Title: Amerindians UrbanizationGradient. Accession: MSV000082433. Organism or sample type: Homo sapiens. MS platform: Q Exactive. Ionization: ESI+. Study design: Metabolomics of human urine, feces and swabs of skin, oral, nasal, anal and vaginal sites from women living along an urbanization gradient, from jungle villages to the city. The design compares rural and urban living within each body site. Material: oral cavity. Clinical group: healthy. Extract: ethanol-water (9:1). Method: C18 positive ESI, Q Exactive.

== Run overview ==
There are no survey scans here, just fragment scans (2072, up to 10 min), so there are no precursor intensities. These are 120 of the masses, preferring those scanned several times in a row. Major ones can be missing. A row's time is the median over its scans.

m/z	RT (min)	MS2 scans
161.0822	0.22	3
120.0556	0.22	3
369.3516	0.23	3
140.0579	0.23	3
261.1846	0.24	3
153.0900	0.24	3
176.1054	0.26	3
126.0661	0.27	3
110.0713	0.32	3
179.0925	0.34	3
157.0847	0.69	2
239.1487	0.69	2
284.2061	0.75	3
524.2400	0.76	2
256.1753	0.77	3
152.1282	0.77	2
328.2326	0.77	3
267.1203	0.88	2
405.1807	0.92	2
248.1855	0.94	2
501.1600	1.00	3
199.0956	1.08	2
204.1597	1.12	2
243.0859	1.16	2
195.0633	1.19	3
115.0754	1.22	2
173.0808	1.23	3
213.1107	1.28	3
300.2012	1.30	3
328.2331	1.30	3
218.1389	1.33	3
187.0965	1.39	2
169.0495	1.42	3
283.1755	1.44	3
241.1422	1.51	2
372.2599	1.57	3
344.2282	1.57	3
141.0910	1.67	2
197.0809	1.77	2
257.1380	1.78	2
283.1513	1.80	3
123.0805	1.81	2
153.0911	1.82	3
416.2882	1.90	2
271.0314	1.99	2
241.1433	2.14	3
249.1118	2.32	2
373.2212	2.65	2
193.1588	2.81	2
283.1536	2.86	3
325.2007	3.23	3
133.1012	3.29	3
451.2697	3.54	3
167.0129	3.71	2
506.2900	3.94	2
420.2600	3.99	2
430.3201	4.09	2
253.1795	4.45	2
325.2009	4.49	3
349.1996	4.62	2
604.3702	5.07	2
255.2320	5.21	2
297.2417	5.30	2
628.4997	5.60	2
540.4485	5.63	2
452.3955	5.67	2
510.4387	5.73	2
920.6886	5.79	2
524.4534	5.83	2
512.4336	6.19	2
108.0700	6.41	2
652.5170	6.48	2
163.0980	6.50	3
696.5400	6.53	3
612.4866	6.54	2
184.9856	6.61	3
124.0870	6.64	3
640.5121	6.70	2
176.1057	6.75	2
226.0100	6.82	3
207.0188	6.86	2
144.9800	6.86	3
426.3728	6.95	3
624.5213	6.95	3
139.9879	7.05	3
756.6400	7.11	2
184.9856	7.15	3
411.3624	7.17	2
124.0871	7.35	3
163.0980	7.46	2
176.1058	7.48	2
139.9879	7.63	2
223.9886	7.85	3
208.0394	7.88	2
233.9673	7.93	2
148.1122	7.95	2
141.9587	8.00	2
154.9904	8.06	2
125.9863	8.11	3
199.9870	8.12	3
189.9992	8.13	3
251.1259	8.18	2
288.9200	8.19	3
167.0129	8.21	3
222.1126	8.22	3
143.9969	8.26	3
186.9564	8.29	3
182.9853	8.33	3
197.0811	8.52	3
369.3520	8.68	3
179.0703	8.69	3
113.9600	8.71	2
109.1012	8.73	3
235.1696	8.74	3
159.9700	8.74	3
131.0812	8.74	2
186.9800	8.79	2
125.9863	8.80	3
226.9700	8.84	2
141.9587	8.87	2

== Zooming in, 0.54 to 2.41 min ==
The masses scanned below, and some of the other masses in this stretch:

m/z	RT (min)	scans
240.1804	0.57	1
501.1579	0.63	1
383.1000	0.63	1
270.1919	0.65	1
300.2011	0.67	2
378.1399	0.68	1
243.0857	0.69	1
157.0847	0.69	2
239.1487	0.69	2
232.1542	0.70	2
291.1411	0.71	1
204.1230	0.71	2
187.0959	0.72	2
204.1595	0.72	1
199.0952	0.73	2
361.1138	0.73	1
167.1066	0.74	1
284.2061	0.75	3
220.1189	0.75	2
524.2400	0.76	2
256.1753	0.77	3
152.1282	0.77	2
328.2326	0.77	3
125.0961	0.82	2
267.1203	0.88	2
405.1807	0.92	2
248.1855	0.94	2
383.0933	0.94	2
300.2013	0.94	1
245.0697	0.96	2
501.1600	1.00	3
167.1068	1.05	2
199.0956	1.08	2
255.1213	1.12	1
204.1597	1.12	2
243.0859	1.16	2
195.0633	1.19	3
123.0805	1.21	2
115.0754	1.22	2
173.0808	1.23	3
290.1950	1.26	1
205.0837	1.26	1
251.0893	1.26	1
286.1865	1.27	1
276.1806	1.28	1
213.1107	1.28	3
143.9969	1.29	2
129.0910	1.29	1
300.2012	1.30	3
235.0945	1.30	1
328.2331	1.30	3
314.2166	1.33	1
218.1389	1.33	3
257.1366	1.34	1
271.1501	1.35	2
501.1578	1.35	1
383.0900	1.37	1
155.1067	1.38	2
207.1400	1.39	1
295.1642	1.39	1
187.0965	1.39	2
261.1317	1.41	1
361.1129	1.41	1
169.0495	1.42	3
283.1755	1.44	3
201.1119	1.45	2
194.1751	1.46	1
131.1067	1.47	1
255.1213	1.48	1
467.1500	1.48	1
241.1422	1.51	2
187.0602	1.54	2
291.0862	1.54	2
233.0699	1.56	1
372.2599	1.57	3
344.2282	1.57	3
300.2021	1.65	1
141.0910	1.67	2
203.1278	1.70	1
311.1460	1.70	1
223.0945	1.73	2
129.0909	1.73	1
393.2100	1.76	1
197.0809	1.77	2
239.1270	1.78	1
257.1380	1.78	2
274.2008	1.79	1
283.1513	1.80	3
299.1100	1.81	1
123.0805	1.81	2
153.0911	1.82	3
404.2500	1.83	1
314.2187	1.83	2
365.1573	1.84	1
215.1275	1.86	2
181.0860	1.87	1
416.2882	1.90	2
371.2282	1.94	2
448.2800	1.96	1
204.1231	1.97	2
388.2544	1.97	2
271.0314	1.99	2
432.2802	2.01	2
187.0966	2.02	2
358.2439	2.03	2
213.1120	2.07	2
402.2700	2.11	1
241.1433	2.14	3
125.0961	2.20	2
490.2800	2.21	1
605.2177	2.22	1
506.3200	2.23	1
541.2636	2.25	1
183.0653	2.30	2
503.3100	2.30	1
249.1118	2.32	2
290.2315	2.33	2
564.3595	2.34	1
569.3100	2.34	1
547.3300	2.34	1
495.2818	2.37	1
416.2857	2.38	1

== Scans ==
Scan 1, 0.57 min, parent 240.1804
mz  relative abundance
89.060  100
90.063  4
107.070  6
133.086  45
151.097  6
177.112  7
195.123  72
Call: Likely 3,6,9,12-Tetraoxatetradecan-1-ol, CCOCCOCCOCCOCCO (C10H22O5, [M+NH4]+). (p = 0.73). Likely class: Organooxygen compounds.
Peak formulas, by exact mass:
  89.060 C4H9O2+
  107.070 C4H11O3+ (piece *OCCOCCO)
  151.097 C6H15O4+ (piece *OCCOCCOCCO)
  177.112 C8H17O4+
  195.123 C8H19O5+
Candidates for C10H22O5 [M+NH4]+, with the chance of each:
  3,6,9,12-Tetraoxatetradecan-1-ol, CCOCCOCCOCCOCCO, p=0.73
  something else, p=0.27

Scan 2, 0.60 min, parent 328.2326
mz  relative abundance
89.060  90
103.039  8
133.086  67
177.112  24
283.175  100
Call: Tentatively CCOCCOCCOCCOCCOCCOCCO (C14H30O7, [M+NH4]+). (p = 0.62). Likely class: Organooxygen compounds.
Peak formulas, by exact mass:
  89.060 C4H9O2+
  103.039 C4H7O3+
  133.086 C6H13O3+
  177.112 C8H17O4+
  283.175 C12H27O7+
Candidates for C14H30O7 [M+NH4]+, with the chance of each:
  CCOCCOCCOCCOCCOCCOCCO, p=0.62
  something else, p=0.38

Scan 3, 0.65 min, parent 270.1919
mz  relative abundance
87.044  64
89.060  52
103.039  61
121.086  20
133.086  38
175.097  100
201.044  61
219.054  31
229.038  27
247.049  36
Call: No confident formula. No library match.

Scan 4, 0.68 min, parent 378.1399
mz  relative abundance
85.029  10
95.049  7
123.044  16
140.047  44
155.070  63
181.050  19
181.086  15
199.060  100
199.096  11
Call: [M+NH4]+ of C15H20O10: Glucosyringic acid, COc1cc(C(=O)O)cc(OC)c1OC1OC(CO)C(O)C(O)C1O, or an isomer much like it. (p = 0.93). Likely class: Tannins.
Peak formulas, by exact mass:
  85.029 C4H5O2+
  95.049 C6H7O+
  123.044 C7H7O2+
  140.047 C7H8O3+•
  155.070 C8H11O3+
  181.050 C9H9O4+
  181.086 C10H13O3+
  199.060 C9H11O5+
  199.096 C10H15O4+
Candidates for C15H20O10 [M+NH4]+, with the chance of each:
  Glucosyringic acid, COc1cc(C(=O)O)cc(OC)c1OC1OC(CO)C(O)C(O)C1O, p=0.40
  Benzoic acid + 1O, 2MeO, O-Hex, COc1cc(C(=O)OC2OC(CO)C(O)C(O)C2O)cc(OC)c1O, p=0.12
  something else, p=0.48

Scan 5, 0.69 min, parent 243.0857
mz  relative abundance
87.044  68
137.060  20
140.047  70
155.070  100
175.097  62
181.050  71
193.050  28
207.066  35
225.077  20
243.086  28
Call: Tentatively 2,3-dihydroxy-1-(4-hydroxy-3,5-dimethoxyphenyl)propan-1-one, COc1cc(C(=O)C(O)CO)cc(OC)c1O (C11H14O6, [M+H]+). (p = 0.57).
Peak formulas, by exact mass:
  87.044 C4H7O2+
  137.060 C8H9O2+
  140.047 C7H8O3+•
  155.070 C8H11O3+
  181.050 C9H9O4+
  193.050 C10H9O4+
  207.066 C11H11O4+
  225.077 C11H13O5+
  243.086 C11H15O6+ (precursor)
Candidates for C11H14O6 [M+H]+, with the chance of each:
  2,3-dihydroxy-1-(4-hydroxy-3,5-dimethoxyphenyl)propan-1-one, COc1cc(C(=O)C(O)CO)cc(OC)c1O, p=0.57
  methyl 2-hydroxy-2-(4-hydroxy-3,5-dimethoxyphenyl)acetate, COC(=O)C(O)c1cc(OC)c(O)c(OC)c1, p=0.04
  something else, p=0.39

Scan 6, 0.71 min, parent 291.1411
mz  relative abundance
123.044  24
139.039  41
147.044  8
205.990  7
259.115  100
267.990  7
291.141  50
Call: Likely formula C11H24O7 ([M+Na]+, ion C11H24NaO7+). This ion alone may not settle the call. (p = 0.79).
Peak formulas, by exact mass:
  123.044 C7H7O2+
  139.039 C7H7O3+
  259.115 C10H20NaO6+
  291.141 C11H24NaO7+ (precursor)

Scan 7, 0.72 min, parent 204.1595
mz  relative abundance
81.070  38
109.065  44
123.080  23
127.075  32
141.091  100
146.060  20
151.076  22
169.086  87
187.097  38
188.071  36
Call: Likely formula C10H18O3 ([M+NH4]+, ion C10H22NO3+). (p = 0.77).
Peak formulas, by exact mass:
  81.070 C6H9+
  109.065 C7H9O+
  123.080 C8H11O+
  127.075 C7H11O2+
  141.091 C8H13O2+

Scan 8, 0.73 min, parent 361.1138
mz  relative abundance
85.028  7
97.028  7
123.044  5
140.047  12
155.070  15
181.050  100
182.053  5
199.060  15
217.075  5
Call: Comes out with scan 4, and the two masses fit one molecule, C15H20O10, as [M+NH4]+ there and [M+H]+ here. Going by this scan only: [M+H]+ of C15H20O10; a weak lead is COc1cc(C(=O)OCC2OC(O)C(O)C(O)C2O)cc(OC)c1O or something close to it. (p = 0.52).
Peak formulas, by exact mass:
  85.028 C4H5O2+
  97.028 C5H5O2+
  123.044 C7H7O2+
  140.047 C7H8O3+•
  155.070 C8H11O3+
  181.050 C9H9O4+
  199.060 C9H11O5+
Candidates for C15H20O10 [M+H]+, with the chance of each:
  COc1cc(C(=O)OCC2OC(O)C(O)C(O)C2O)cc(OC)c1O, p=0.31
  something else, p=0.69

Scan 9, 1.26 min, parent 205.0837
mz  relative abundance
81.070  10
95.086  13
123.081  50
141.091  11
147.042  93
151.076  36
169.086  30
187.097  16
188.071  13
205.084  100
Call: Ion formula probably C10H14NaO3+. (p = 0.59).
Peak formulas, by exact mass:
  81.070 C6H9+
  95.086 C7H11+
  123.081 C8H11O+
  141.091 C8H13O2+
  147.042 C7H8NaO2+
  151.076 C9H11O2+
  169.086 C9H13O3+
  205.084 C10H14NaO3+ (precursor)

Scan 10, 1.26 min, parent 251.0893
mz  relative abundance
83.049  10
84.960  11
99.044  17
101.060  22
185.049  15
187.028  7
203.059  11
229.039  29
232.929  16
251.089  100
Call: Ion formula probably C11H16NaO5+. This ion alone may not settle the call.

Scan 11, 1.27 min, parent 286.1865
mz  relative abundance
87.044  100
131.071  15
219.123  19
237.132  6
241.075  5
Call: Ion formula probably C11H28NO7+. A better scan would help confirm this. (p = 0.66).
Peak formulas, by exact mass:
  87.044 C4H7O2+
  131.071 C6H11O3+
  219.123 C10H19O5+
  237.132 C10H21O6+
Candidates for C11H24O7 [M+NH4]+, with the chance of each:
  COC(O)COCCOCCOCCOCCO, p=0.10
  something else, p=0.90

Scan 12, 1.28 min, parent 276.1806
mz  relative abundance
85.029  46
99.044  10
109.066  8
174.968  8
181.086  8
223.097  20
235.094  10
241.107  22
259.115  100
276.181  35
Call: The ion is C13H26NO5+. A better scan would help confirm this.

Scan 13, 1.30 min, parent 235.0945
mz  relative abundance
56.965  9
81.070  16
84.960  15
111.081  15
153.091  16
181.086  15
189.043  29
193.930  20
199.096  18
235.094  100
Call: Likely formula C11H16O4 ([M+Na]+, ion C11H16NaO4+). A better scan would help confirm this. (p = 0.84).
Peak formulas, by exact mass:
  81.070 C6H9+
  111.081 C7H11O+
  153.091 C9H13O2+
  181.086 C10H13O3+
  199.096 C10H15O4+
  235.094 C11H16NaO4+ (precursor)

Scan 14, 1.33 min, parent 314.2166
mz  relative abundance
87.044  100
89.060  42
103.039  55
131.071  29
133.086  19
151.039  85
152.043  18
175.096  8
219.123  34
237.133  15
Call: Ion formula probably C13H32NO7+. The call may need more than this one scan. (p = 0.63).
Peak formulas, by exact mass:
  87.044 C4H7O2+
  89.060 C4H9O2+
  103.039 C4H7O3+
  131.071 C6H11O3+
  133.086 C6H13O3+
  219.123 C10H19O5+
  237.133 C10H21O6+
Candidates for C13H28O7 [M+NH4]+, with the chance of each:
  hexaethylene glycol monomethyl ether, COCCOCCOCCOCCOCCOCCO, p=0.18
  OCCCOCCOCCOCCOCCOCCO, p=0.04
  something else, p=0.78

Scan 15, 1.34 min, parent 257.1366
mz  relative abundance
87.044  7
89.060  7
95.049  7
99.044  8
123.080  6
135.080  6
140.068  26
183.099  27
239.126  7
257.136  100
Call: Neutral losses: H2O to 239.126. By mass alone: 89.060 C4H9O2+, 87.044 C4H7O2+. Commonly read as 89.060 (polyethylene glycol unit), though other structures fit. No confident formula. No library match.

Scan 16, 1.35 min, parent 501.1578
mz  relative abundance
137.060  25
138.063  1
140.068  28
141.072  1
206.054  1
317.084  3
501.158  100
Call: The ion is C20H30NaO13+.

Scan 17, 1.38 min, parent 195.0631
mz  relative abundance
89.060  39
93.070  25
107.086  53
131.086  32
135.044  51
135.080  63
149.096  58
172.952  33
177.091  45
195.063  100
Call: By mass alone: 93.070 C7H9+, 89.060 C4H9O2+. Commonly read as 89.060 (polyethylene glycol unit), though other structures fit. No confident formula. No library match.

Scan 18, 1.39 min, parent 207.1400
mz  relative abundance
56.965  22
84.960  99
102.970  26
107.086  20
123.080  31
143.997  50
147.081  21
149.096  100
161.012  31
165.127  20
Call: By mass alone: 107.086 C8H11+. No confident formula. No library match.

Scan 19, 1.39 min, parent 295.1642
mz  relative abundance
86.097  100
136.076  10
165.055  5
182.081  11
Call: [M+H]+ of C15H22N2O4; a weak lead is H-Leu-Tyr-OH, CC(C)CC(N)C(=O)NC(Cc1ccc(O)cc1)C(=O)O or something close to it. (p = 0.65). Likely class: Carboxylic acids and derivatives.
Peak formulas, by exact mass:
  86.097 C5H12N+
  136.076 C8H10NO+
  165.055 C9H9O3+
  182.081 C9H12NO3+

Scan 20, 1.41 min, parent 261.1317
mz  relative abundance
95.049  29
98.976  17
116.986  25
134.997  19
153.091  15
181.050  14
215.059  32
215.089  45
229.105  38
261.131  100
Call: Ion formula probably C10H22NaO6+. This ion alone may not settle the call.

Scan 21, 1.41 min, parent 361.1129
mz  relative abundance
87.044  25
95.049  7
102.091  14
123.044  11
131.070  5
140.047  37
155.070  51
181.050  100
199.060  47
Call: Likely formula C15H20O10 ([M+H]+, ion C15H21O10+). (p = 0.98). Likely class: Tannins.
Peak formulas, by exact mass:
  87.044 C4H7O2+
  95.049 C6H7O+
  123.044 C7H7O2+
  131.070 C6H11O3+
  140.047 C7H8O3+•
  155.070 C8H11O3+
  181.050 C9H9O4+
  199.060 C9H11O5+
Candidates for C15H20O10 [M+H]+, with the chance of each:
  COc1cc(C(=O)OCC2OC(O)C(O)C(O)C2O)cc(OC)c1O, p=0.10
  Benzoic acid + 1O, 2MeO, O-Hex, COc1cc(C(=O)OC2OC(CO)C(O)C(O)C2O)cc(OC)c1O, p=0.05
  something else, p=0.85

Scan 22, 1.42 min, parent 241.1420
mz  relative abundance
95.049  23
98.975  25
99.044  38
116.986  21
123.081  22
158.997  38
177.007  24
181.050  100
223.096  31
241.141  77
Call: No confident formula. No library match.

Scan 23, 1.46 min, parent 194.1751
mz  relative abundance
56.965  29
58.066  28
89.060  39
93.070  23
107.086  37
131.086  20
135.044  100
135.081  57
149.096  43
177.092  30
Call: Ion formula probably C9H24NO3+. The call may need more than this one scan.

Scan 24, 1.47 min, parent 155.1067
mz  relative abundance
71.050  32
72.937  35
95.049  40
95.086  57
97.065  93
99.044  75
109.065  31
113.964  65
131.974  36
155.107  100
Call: Likely formula C9H14O2 ([M+H]+, ion C9H15O2+). (p = 0.86).
Peak formulas, by exact mass:
  71.050 C4H7O+
  95.049 C6H7O+
  95.086 C7H11+
  97.065 C6H9O+
  99.044 C5H7O2+
  109.065 C7H9O+
  155.107 C9H15O2+ (precursor)

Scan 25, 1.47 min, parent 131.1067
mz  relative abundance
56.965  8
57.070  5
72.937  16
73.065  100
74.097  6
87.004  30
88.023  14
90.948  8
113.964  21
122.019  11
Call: Likely formula C7H14O2 ([M+H]+, ion C7H15O2+). (p = 0.80).
Peak formulas, by exact mass:
  57.070 C4H9+
  73.065 C4H9O+
Candidates for C7H14O2 [M+H]+, with the chance of each:
  4-methoxy-4-methylpentan-2-one, COC(C)(C)CC(C)=O, p=0.27
  and trans-2-Isopropyl-4-methyl-1,3-dioxolane, CC1COC(C(C)C)O1, p=0.03
  something else, p=0.70

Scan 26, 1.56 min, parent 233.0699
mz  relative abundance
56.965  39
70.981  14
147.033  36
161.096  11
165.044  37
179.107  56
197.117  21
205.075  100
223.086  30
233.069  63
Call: Probably not a sample metabolite as such: calcium adduct ion, CaC8H17O5+. (p = 0.52)

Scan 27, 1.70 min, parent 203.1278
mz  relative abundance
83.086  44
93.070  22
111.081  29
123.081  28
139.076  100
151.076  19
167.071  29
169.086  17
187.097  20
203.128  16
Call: [M+H]+ of C10H18O4; a weak lead is Sebacic acid, O=C(O)CCCCCCCCC(=O)O or something close to it. (p = 0.50).
Peak formulas, by exact mass:
  83.086 C6H11+
  93.070 C7H9+
  111.081 C7H11O+
  123.081 C8H11O+
  139.076 C8H11O2+
  151.076 C9H11O2+
  169.086 C9H13O3+
  187.097 C9H15O4+
  203.128 C10H19O4+ (precursor)
Candidates for C10H18O4 [M+H]+, with the chance of each:
  Sebacic acid, O=C(O)CCCCCCCCC(=O)O, p=0.42
  something else, p=0.58

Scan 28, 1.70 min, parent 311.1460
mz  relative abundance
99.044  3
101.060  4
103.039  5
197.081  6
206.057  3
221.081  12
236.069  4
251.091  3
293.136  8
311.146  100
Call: Ion formula probably C14H24NaO6+. (p = 0.58).
Peak formulas, by exact mass:
  99.044 C5H7O2+
  101.060 C5H9O2+
  103.039 C4H7O3+
  197.081 C10H13O4+
  251.091 C11H16NaO5+
  293.136 C14H22NaO5+
  311.146 C14H24NaO6+ (precursor)

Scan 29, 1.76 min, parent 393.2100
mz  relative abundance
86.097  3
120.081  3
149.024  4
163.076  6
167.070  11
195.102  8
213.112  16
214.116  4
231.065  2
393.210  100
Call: By mass alone: 120.081 C8H10N+, 86.097 C5H12N+. Commonly read as 120.081 (phenylalanine immonium), 86.097 (leucine or isoleucine immonium), though other structures fit. No confident formula. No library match.

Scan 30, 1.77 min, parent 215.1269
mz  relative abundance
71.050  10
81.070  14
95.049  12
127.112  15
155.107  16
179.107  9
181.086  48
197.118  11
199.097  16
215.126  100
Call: Neutral losses: H2O to 197.118, 2 H2O to 179.107, C2H4O2 to 155.107. Candidate ion formulas, none certain: C11H19O4+ 0.85. Assuming C11H19O4+: fragment formulas: 199.097 C10H15O4+, 197.118 C11H17O3+, 181.086 C10H13O3+, 179.107 C11H15O2+, 155.107 C9H15O2+, 127.112 C8H15O+, 95.049 C6H7O+, 81.070 C6H9+, 71.050 C4H7O+. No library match. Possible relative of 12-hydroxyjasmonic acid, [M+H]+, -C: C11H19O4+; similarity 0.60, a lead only.

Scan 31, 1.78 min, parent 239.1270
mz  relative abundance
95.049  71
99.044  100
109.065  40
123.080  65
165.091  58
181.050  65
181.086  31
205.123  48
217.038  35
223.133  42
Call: Ion formula probably C13H19O4+. A better scan would help confirm this. (p = 0.79).
Peak formulas, by exact mass:
  95.049 C6H7O+
  99.044 C5H7O2+
  109.065 C7H9O+
  123.080 C8H11O+
  165.091 C10H13O2+
  181.050 C9H9O4+
  181.086 C10H13O3+

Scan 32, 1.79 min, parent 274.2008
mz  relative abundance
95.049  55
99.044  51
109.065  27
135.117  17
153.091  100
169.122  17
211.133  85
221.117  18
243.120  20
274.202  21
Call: Ion formula probably C14H28NO4+. A better scan would help confirm this. (p = 0.90).
Peak formulas, by exact mass:
  95.049 C6H7O+
  99.044 C5H7O2+
  109.065 C7H9O+
  135.117 C10H15+
  169.122 C10H17O2+
  211.133 C12H19O3+
  274.202 C14H28NO4+ (precursor)

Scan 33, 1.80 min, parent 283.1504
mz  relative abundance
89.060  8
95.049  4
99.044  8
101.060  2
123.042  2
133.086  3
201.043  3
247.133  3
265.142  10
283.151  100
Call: Ion formula probably C13H24NaO5+. A better scan would help confirm this. (p = 0.76).
Peak formulas, by exact mass:
  89.060 C4H9O2+
  95.049 C6H7O+
  99.044 C5H7O2+
  101.060 C5H9O2+
  123.042 C5H8NaO2+
  133.086 C6H13O3+
  265.142 C13H22NaO4+
  283.151 C13H24NaO5+ (precursor)

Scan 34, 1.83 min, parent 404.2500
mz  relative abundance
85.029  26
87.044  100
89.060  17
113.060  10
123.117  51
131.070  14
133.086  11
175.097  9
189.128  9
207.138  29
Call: Ion formula probably C16H38NO10+. This ion alone may not settle the call. (p = 0.53).
Peak formulas, by exact mass:
  85.029 C4H5O2+
  87.044 C4H7O2+
  89.060 C4H9O2+
  113.060 C6H9O2+
  123.117 C9H15+
  131.070 C6H11O3+
  133.086 C6H13O3+
  175.097 C8H15O4+
  189.128 C13H17O+
  207.138 C13H19O2+

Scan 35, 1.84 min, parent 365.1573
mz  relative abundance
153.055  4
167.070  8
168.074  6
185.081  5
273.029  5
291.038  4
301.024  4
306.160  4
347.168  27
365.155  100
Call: By mass alone: 153.055 C8H9O3+. No confident formula. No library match.

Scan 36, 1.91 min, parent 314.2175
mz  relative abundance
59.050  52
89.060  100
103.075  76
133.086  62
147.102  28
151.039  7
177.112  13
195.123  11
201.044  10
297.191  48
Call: Likely hexaethylene glycol monomethyl ether, COCCOCCOCCOCCOCCOCCO (C13H28O7, [M+NH4]+). (p = 0.76). Likely class: Organooxygen compounds.
Peak formulas, by exact mass:
  59.050 C3H7O+
  89.060 C4H9O2+
  103.075 C5H11O2+ (piece *CCOCCOC)
  133.086 C6H13O3+
  147.102 C7H15O3+ (piece *CCOCCOCCOC)
  195.123 C8H19O5+ (piece *OCCOCCOCCOCCO)
  297.191 C13H29O7+
Candidates for C13H28O7 [M+NH4]+, with the chance of each:
  hexaethylene glycol monomethyl ether, COCCOCCOCCOCCOCCOCCO, p=0.76
  something else, p=0.24

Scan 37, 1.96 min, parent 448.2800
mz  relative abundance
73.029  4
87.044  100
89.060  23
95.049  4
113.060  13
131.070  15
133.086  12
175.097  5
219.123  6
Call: By mass alone: 89.060 C4H9O2+, 87.044 C4H7O2+. Commonly read as 89.060 (polyethylene glycol unit), though other structures fit. Candidate ion formulas, none certain: C24H38N3O5+ 0.11. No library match.

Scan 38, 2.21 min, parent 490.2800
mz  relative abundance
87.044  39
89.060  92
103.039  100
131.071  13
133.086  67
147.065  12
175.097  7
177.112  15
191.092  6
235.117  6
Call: Candidate ion formulas, none certain: C27H40NO7+ 0.54. Assuming C27H40NO7+: fragments: 235.117 C10H19O6+, 191.092 C8H15O5+, 175.097 C8H15O4+, 147.065 C6H11O4+, 131.071 C6H11O3+, 103.039 C4H7O3+, 87.044 C4H7O2+. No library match.

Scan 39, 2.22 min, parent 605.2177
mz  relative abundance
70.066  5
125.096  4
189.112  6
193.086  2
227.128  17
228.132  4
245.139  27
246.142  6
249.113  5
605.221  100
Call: By mass alone: 70.066 C4H8N+. Commonly read as 70.066 (proline immonium), though other structures fit. No confident formula. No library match.

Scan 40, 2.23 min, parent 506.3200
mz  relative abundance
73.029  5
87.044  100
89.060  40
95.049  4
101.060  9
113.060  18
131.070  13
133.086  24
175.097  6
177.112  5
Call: Ion formula probably C21H48NO12+. (p = 0.69). Likely class: Organooxygen compounds.
Peak formulas, by exact mass:
  73.029 C3H5O2+
  87.044 C4H7O2+
  89.060 C4H9O2+
  95.049 C6H7O+
  101.060 C5H9O2+
  113.060 C6H9O2+
  131.070 C6H11O3+
  133.086 C6H13O3+
  175.097 C8H15O4+
  177.112 C8H17O4+
Candidates for C21H44O12 [M+NH4]+, with the chance of each:
  OCCOCCOCC(COCCOCCO)(COCCOCCO)COCCOCCO, p=0.10
  COC(O)COCCOCCOCCOCCOCCOCCOCCOCCOCCO, p=0.05
  something else, p=0.85

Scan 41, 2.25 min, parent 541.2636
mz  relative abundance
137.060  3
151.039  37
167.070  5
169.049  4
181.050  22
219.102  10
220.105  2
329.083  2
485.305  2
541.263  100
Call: Likely undecaethylene glycol, OCCOCCOCCOCCOCCOCCOCCOCCOCCOCCOCCO (C22H46O12, [M+K]+). This ion alone may not settle the call. (p = 0.77).
Peak formulas, by exact mass:
  137.060 C8H9O2+
  151.039 C8H7O3+
  167.070 C9H11O3+
  169.049 C8H9O4+
  181.050 C9H9O4+
  219.102 C13H15O3+
  541.263 C22H46KO12+ (precursor)

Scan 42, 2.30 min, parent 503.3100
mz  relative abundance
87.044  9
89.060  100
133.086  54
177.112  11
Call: Elutes with scan 41, and together they fit one molecule, C22H46O12, as [M+K]+ there and [M+H]+ here. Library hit: undecaethylene glycol; C22H46O12; [M+H]+; OCCOCCOCCOCCOCCOCCOCCOCCOCCOCCOCCO. Regioisomers cannot be ruled out by MS2. (Organooxygen compounds).
Peak formulas, by exact mass:
  87.044 C4H7O2+
  89.060 C4H9O2+ (piece *CCOCCO)
  133.086 C6H13O3+ (piece *CCOCCOCCO)
  177.112 C8H17O4+ (piece *CCOCCOCCOCCO)

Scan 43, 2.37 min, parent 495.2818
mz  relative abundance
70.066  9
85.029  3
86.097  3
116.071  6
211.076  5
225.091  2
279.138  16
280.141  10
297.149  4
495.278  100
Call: By mass alone: 116.071 C5H10NO2+, 86.097 C5H12N+, 85.029 C4H5O2+, 70.066 C4H8N+. Commonly read as 86.097 (leucine or isoleucine immonium), 70.066 (proline immonium), though other structures fit. No confident formula. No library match.

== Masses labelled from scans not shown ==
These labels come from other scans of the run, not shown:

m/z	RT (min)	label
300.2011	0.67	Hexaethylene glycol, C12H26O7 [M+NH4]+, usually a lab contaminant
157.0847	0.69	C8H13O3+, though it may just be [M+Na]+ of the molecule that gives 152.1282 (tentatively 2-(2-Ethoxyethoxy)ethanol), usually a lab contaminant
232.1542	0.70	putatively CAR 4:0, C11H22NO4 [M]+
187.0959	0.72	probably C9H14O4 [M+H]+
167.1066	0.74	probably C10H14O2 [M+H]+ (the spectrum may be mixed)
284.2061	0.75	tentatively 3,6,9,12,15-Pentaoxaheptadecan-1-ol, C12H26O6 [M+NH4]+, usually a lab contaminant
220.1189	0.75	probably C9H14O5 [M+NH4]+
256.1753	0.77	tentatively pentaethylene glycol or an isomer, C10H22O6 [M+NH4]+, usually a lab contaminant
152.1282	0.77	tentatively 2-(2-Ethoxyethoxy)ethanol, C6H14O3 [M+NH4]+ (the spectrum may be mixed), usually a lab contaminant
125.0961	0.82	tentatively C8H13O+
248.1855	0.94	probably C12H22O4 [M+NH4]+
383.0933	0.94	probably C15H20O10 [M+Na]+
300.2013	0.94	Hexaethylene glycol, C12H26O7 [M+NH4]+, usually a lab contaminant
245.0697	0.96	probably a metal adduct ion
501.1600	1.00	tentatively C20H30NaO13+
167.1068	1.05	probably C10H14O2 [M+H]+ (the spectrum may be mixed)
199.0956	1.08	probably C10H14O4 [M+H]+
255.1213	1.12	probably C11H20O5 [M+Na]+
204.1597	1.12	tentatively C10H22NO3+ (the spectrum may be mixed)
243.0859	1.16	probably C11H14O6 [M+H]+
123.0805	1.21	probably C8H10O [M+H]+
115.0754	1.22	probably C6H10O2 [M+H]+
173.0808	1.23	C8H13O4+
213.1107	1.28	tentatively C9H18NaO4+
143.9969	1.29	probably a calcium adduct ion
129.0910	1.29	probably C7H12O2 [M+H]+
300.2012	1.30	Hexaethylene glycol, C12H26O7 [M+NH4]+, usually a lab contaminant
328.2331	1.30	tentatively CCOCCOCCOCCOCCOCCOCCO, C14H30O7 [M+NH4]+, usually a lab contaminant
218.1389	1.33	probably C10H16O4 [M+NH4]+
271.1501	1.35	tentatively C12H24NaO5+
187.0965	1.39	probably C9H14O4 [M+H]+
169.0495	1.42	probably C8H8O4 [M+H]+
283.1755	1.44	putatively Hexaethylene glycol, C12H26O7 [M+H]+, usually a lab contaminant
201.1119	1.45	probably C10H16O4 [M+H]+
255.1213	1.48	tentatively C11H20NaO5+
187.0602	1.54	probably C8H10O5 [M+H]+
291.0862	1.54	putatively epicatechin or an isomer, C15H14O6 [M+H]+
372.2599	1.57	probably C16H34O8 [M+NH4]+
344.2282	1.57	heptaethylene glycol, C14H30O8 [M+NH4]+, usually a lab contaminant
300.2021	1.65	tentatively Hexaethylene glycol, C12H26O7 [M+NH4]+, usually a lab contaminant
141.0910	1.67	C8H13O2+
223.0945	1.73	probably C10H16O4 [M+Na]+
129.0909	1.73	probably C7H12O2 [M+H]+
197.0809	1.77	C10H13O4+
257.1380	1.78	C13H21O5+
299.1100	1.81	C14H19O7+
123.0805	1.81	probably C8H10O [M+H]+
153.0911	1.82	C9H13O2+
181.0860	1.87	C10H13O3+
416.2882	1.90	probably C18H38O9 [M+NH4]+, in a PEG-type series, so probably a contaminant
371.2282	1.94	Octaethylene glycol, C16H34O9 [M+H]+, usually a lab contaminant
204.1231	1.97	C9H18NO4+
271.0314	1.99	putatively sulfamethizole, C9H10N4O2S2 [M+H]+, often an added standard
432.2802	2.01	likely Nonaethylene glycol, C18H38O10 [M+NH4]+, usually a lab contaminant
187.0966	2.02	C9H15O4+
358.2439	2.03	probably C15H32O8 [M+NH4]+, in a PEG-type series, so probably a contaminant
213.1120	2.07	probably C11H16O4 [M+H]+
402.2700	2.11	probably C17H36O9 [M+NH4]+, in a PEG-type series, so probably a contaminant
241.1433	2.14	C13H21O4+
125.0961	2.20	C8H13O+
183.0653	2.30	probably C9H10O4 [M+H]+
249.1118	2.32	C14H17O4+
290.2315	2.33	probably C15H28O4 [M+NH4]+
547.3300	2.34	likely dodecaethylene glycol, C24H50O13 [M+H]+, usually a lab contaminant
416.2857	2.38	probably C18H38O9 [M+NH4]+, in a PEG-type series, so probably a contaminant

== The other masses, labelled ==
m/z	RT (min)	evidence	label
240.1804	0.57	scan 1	likely 3,6,9,12-Tetraoxatetradecan-1-ol, C10H22O5 [M+NH4]+, usually a lab contaminant
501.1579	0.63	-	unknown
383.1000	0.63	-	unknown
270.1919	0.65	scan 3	unknown
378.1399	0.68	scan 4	Glucosyringic acid or an isomer, C15H20O10 [M+NH4]+
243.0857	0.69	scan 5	tentatively 2,3-dihydroxy-1-(4-hydroxy-3,5-dimethoxyphenyl)propan-1-one, C11H14O6 [M+H]+
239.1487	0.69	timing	probably [M+H]+ of the molecule that gives 256.1753 (tentatively pentaethylene glycol or an isomer), usually a lab contaminant
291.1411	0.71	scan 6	probably C11H24O7 [M+Na]+
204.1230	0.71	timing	probably [M+NH4]+ of the molecule that gives 187.0959 (C9H14O4)
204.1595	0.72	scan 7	probably C10H18O3 [M+NH4]+
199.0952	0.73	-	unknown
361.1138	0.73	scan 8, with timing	tentatively COc1cc(C(=O)OCC2OC(O)C(O)C(O)C2O)cc(OC)c1O or an isomer, C15H20O10 [M+H]+, though it may just be [M+H]+ of the molecule that gives 378.1399 (Glucosyringic acid or an isomer)
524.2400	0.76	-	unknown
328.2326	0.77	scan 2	tentatively CCOCCOCCOCCOCCOCCOCCO, C14H30O7 [M+NH4]+, usually a lab contaminant
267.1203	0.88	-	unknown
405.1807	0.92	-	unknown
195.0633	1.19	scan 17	unknown
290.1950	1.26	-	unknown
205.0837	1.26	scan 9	tentatively C10H14NaO3+
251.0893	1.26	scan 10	tentatively C11H16NaO5+
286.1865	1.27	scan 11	tentatively C11H28NO7+
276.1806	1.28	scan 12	probably C13H26NO5+
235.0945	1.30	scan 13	probably C11H16O4 [M+Na]+
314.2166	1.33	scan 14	tentatively C13H32NO7+, in a PEG-type series, so probably a contaminant
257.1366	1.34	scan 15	unknown
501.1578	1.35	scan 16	probably C20H30NaO13+
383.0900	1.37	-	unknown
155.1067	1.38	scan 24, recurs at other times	probably C9H14O2 [M+H]+ (perhaps background, or a peak's tail)
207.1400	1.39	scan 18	unknown
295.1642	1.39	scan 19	tentatively H-Leu-Tyr-OH or an isomer, C15H22N2O4 [M+H]+
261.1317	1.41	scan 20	tentatively C10H22NaO6+
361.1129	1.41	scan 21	probably C15H20O10 [M+H]+
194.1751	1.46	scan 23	tentatively C9H24NO3+
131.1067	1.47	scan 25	probably C7H14O2 [M+H]+
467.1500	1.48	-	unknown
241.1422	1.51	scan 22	unknown
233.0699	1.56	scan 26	probably a calcium adduct ion
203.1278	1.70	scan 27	tentatively Sebacic acid or an isomer, C10H18O4 [M+H]+
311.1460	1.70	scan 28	tentatively C14H24NaO6+
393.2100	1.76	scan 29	unknown
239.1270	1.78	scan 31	tentatively C13H19O4+
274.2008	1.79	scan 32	tentatively C14H28NO4+
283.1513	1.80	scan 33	tentatively C13H24NaO5+
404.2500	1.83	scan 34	tentatively C16H38NO10+
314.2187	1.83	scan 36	likely hexaethylene glycol monomethyl ether, C13H28O7 [M+NH4]+, usually a lab contaminant
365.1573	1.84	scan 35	unknown
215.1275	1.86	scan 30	unknown
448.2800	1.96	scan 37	unknown
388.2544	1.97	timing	probably [M+NH4]+ of the molecule that gives 371.2282 (Octaethylene glycol), usually a lab contaminant
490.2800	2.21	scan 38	unknown
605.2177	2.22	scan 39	unknown
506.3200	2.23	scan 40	tentatively C21H48NO12+
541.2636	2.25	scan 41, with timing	probably [M+K]+ of the molecule that gives 503.3100 (putatively undecaethylene glycol), usually a lab contaminant
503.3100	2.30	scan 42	putatively undecaethylene glycol, C22H46O12 [M+H]+, usually a lab contaminant
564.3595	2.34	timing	probably [M+NH4]+ of the molecule that gives 547.3300 (likely dodecaethylene glycol), usually a lab contaminant
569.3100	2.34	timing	probably [M+Na]+ of the molecule that gives 547.3300 (likely dodecaethylene glycol), usually a lab contaminant
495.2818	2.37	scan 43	unknown

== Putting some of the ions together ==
- At 0.72 min, 2 masses probably come from one molecule, C9H14O4: 187.0959 [M+H]+ and 204.1230 [M+NH4]+.
- At 0.77 min, 2 masses probably come from one molecule, tentatively pentaethylene glycol or an isomer (C10H22O6), usually a lab contaminant: 256.1753 [M+NH4]+ and 239.1487 [M+H]+.
- At 1.94 min, 2 masses probably come from one molecule, Octaethylene glycol (C16H34O9), usually a lab contaminant: 371.2282 [M+H]+ and 388.2544 [M+NH4]+.
- At 2.30 min, 2 masses probably come from one molecule, putatively undecaethylene glycol (C22H46O12), usually a lab contaminant: 503.3100 [M+H]+ and 541.2636 [M+K]+.
- At 2.34 min, 3 masses probably come from one molecule, likely dodecaethylene glycol (C24H50O13), usually a lab contaminant: 547.3300 [M+H]+, 569.3100 [M+Na]+ and 564.3595 [M+NH4]+.